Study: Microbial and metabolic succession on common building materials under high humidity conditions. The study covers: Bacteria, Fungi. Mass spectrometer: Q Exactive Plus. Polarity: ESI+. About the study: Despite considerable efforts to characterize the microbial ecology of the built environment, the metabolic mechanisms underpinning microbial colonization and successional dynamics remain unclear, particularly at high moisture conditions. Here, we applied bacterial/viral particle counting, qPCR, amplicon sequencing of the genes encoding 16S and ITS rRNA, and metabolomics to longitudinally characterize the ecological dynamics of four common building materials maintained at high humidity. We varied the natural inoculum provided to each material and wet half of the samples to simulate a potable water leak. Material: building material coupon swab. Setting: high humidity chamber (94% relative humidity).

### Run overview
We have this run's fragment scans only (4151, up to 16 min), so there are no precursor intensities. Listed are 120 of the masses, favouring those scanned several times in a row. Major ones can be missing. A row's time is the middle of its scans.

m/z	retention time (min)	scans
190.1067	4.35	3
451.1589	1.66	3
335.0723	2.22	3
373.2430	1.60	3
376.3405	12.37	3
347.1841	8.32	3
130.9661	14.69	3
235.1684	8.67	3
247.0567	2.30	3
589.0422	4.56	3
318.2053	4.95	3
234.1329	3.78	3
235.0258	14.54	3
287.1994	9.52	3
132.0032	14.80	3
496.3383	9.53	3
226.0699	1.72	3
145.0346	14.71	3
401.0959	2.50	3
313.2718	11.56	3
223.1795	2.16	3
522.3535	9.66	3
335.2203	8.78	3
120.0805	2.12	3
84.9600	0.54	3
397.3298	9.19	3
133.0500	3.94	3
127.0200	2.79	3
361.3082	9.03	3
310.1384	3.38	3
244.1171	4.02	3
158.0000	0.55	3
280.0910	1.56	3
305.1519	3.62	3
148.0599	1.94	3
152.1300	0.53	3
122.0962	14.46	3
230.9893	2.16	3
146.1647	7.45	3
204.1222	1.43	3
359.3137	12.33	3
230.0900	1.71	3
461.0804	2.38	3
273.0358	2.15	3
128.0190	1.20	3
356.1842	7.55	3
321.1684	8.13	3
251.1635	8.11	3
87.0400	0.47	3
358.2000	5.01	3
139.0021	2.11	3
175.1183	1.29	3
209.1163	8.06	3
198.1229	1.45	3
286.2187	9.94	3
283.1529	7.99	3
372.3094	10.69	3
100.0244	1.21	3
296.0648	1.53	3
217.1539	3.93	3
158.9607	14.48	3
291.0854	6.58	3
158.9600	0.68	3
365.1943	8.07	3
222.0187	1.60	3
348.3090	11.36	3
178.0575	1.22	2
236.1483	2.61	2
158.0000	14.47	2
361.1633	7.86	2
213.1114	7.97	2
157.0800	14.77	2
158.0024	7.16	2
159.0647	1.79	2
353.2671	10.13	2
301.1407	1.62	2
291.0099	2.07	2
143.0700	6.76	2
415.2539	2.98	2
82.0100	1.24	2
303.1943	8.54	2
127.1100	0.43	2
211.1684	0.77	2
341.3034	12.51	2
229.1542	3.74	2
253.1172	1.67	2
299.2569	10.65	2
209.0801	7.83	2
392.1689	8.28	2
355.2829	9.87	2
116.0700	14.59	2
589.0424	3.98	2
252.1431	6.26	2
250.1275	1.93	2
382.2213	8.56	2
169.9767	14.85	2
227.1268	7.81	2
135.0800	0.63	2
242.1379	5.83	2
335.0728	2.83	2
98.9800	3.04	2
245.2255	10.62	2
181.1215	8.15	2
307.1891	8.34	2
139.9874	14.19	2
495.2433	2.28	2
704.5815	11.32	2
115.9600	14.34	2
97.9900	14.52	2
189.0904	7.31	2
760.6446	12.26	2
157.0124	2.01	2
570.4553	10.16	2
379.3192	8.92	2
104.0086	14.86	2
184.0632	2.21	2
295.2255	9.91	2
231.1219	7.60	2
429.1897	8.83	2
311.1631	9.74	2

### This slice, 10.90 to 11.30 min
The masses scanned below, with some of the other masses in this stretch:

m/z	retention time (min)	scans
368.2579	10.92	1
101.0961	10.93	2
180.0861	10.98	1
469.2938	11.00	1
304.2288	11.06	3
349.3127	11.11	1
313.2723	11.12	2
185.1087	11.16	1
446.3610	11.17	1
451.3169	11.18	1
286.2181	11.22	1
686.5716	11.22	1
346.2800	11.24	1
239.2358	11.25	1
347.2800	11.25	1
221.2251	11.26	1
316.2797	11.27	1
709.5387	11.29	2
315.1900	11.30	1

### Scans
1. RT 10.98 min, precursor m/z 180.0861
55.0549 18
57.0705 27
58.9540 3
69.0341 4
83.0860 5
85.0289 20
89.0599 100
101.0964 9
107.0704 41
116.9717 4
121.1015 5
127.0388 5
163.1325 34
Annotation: Likely formula C6H10O5 ([M+NH4]+, ion C6H14NO5+). (p = 0.80).
Peak formulas, by exact mass: 55.0549: C4H7+; 57.0705: C4H9+; 69.0341: C4H5O+; 85.0289: C4H5O2+; 89.0599: C4H9O2+ (loss of C2H5NO3); 107.0704: C4H11O3+ (loss of C2H3NO2); 127.0388: C6H7O3+ (loss of 2 H2O + NH3)

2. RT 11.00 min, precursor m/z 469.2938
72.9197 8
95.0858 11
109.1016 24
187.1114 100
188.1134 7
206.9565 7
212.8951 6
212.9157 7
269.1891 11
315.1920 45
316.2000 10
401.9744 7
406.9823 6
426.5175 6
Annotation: Ion formula probably C29H41O5+. Another ion of the same compound would help confirm this. (p = 0.60).
Peak formulas, by exact mass: 95.0858: C7H11+; 109.1016: C8H13+; 187.1114: C13H15O+; 269.1891: C19H25O+

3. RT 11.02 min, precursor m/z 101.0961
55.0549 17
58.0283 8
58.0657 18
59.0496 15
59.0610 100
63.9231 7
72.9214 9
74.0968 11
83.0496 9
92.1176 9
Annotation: Ion formula probably C6H13O+. This scan alone may not settle the call. Much of the strong signal is not assigned to this ion.

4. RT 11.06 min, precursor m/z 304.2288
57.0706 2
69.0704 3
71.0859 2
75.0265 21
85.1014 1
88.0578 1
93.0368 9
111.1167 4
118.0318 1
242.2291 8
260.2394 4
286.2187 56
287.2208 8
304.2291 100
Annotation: Precursor loses H2O to 286.2187. Fragments with one fitting formula: 111.1167 C8H15+, 69.0704 C5H9+. Candidate ion formulas, none certain: C16H34NO2S+, score 0.39. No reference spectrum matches.

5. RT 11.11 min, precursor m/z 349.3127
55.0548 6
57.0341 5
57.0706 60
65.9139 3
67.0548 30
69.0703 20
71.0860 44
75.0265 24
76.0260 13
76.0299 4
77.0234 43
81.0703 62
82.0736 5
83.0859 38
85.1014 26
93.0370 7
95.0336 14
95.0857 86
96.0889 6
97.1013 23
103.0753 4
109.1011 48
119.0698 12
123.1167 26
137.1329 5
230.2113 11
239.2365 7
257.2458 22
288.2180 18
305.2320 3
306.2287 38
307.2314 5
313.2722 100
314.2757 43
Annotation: Likely the lipid MG 16:0 (C19H38O4, [M+NH4]+). What was isolated is the M+1 isotope of that ion. (p = 0.81)

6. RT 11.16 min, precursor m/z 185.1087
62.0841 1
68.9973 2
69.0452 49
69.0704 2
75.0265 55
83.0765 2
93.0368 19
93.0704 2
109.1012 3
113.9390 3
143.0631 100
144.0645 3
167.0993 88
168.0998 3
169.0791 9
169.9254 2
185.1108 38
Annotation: Precursor loses H2O to 167.0993, C3H6 to 143.0631. No confident formula. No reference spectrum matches.

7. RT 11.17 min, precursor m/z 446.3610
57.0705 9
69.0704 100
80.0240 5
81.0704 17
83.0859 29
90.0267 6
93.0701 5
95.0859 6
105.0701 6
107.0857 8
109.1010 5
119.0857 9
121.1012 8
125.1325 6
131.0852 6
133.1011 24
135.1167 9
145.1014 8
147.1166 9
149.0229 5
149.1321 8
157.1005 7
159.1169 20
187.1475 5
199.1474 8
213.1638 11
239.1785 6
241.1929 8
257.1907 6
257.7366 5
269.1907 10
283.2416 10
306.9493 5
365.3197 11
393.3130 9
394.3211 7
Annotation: Likely formula C28H44O3 ([M+NH4]+, ion C28H48NO3+). (p = 0.94).
Peak formulas, by exact mass: 57.0705: C4H9+; 69.0704: C5H9+; 81.0704: C6H9+; 83.0859: C6H11+; 93.0701: C7H9+; 95.0859: C7H11+; 105.0701: C8H9+; 107.0857: C8H11+; 109.1010: C8H13+; 119.0857: C9H11+; 121.1012: C9H13+; 125.1325: C9H17+; 131.0852: C10H11+; 133.1011: C10H13+; 135.1167: C10H15+; 145.1014: C11H13+; 147.1166: C11H15+; 149.0229: C8H5O3+; 149.1321: C11H17+; 157.1005: C12H13+; 159.1169: C12H15+; 187.1475: C14H19+; 199.1474: C15H19+; 213.1638: C16H21+; 239.1785: C18H23+; 257.1907: C18H25O+; 283.2416: C21H31+; 365.3197: C27H41+

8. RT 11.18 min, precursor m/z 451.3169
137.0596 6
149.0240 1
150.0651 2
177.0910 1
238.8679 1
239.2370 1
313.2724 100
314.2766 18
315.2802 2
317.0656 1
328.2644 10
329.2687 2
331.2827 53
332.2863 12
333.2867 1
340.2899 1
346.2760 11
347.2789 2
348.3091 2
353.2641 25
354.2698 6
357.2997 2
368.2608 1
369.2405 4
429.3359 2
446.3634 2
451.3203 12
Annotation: Appears at about the same time as scan 7, and the two masses fit one molecule, C28H44O3, as [M+NH4]+ there and [M+Na]+ here. The ion is then C28H44NaO3+.

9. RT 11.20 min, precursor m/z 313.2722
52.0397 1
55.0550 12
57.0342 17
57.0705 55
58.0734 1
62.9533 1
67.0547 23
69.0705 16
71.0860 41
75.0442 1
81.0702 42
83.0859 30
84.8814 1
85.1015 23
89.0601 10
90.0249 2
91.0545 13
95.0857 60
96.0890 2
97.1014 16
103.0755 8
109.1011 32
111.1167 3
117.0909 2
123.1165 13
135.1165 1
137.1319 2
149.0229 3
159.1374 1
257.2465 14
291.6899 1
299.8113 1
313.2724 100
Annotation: The ion is C19H37O3+. (p = 1.00). Likely class: Glycerolipids.
Peak formulas, by exact mass: 55.0550: C4H7+; 57.0342: C3H5O+; 57.0705: C4H9+; 67.0547: C5H7+; 69.0705: C5H9+; 71.0860: C5H11+; 81.0702: C6H9+; 83.0859: C6H11+; 85.1015: C6H13+; 91.0545: C7H7+; 95.0857: C7H11+; 97.1014: C7H13+; 103.0755: C5H11O2+; 109.1011: C8H13+; 111.1167: C8H15+; 123.1165: C9H15+; 137.1319: C10H17+; 257.2465: C16H33O2+ (loss of C3H4O); 313.2724: C19H37O3+ (precursor)

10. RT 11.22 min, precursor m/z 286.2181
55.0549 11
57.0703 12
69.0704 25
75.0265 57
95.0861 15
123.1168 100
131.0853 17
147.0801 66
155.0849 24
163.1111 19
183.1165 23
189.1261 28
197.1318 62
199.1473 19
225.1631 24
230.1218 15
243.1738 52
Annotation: Fragments with one fitting formula: 131.0853 C10H11+, 123.1168 C9H15+, 95.0861 C7H11+, 69.0704 C5H9+, 57.0703 C4H9+, 55.0549 C4H7+. No confident formula. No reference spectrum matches.

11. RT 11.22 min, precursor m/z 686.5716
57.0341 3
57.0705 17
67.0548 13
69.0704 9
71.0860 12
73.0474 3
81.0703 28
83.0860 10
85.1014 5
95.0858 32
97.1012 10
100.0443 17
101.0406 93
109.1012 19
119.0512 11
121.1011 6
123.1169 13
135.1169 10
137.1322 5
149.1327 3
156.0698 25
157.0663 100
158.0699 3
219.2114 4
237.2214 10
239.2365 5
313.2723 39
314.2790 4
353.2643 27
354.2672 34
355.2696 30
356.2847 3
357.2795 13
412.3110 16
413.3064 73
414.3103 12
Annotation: Fragments with one fitting formula: 135.1169 C10H15+, 123.1169 C9H15+, 121.1011 C9H13+, 109.1012 C8H13+, 97.1012 C7H13+, 95.0858 C7H11+, 85.1014 C6H13+, 83.0860 C6H11+, 81.0703 C6H9+, 71.0860 C5H11+, 69.0704 C5H9+, 67.0548 C5H7+, 57.0705 C4H9+. No confident formula. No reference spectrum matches.

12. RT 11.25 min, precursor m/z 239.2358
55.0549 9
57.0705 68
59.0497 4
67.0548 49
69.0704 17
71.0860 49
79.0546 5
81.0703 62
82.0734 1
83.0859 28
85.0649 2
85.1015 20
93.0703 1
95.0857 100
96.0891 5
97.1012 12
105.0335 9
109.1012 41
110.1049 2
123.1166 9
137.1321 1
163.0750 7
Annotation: The ion is C16H31O+. (p = 1.00). Likely class: Fatty Acyls.
Peak formulas, by exact mass: 55.0549: C4H7+; 57.0705: C4H9+; 59.0497: C3H7O+; 67.0548: C5H7+; 69.0704: C5H9+; 71.0860: C5H11+; 79.0546: C6H7+; 81.0703: C6H9+; 83.0859: C6H11+; 85.1015: C6H13+; 95.0857: C7H11+; 97.1012: C7H13+; 109.1012: C8H13+; 123.1166: C9H15+

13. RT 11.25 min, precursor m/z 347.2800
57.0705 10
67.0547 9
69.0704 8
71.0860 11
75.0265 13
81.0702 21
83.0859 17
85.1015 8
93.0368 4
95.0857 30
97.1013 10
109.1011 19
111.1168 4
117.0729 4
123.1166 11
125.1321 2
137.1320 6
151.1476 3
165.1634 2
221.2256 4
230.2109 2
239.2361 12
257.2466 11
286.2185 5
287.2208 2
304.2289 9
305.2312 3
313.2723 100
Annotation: Fragments with one fitting formula: 137.1320 C10H17+, 123.1166 C9H15+, 109.1011 C8H13+, 97.1013 C7H13+, 95.0857 C7H11+, 85.1015 C6H13+, 83.0859 C6H11+, 81.0702 C6H9+, 71.0860 C5H11+, 69.0704 C5H9+, 67.0547 C5H7+, 57.0705 C4H9+. No confident formula. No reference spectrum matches.

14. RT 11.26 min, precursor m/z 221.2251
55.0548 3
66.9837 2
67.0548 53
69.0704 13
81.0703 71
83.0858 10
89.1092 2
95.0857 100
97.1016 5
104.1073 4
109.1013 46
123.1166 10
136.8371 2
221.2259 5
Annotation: The ion is C16H29+. (p = 1.00).
Peak formulas, by exact mass: 67.0548: C5H7+; 69.0704: C5H9+; 81.0703: C6H9+; 83.0858: C6H11+; 95.0857: C7H11+; 97.1016: C7H13+; 109.1013: C8H13+; 123.1166: C9H15+ (loss of C7H14); 221.2259: C16H29+ (precursor)

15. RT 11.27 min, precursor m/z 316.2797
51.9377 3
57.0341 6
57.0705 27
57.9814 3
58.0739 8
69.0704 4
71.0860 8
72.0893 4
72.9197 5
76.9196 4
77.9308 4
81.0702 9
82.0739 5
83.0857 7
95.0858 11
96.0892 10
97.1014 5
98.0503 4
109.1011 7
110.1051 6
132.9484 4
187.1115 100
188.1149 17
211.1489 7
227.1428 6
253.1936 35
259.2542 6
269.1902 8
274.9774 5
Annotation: Fragments with one fitting formula: 109.1011 C8H13+, 95.0858 C7H11+, 83.0857 C6H11+, 81.0702 C6H9+, 71.0860 C5H11+, 57.0705 C4H9+, 57.0341 C3H5O+. No confident formula. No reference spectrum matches.

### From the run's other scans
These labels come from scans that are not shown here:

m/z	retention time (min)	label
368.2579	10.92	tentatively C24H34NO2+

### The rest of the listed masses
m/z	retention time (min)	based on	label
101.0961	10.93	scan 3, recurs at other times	tentatively C6H13O+ (the spectrum may be mixed) (perhaps background, or a peak's tail)
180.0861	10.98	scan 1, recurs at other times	probably C6H10O5 [M+NH4]+ (perhaps background, or a peak's tail)
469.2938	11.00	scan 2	tentatively C29H41O5+
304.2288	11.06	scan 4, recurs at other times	unlabelled (perhaps background, or a peak's tail)
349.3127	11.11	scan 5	perhaps an isotope peak of C19H42NO4+
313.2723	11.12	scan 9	C19H37O3+
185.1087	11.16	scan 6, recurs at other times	unlabelled (perhaps background, or a peak's tail)
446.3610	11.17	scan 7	probably C28H44O3 [M+NH4]+
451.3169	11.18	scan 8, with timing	probably [M+Na]+ of the molecule that gives 446.3610 (C28H44O3)
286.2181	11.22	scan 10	unlabelled
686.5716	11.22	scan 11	unlabelled
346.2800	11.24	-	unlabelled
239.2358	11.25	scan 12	C16H31O+
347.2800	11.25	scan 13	unlabelled
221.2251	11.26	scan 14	C16H29+
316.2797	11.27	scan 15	unlabelled
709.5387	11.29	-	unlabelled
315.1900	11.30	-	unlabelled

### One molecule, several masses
- At 11.17 min, 2 masses probably come from one molecule, C28H44O3: 446.3610 [M+NH4]+ and 451.3169 [M+Na]+.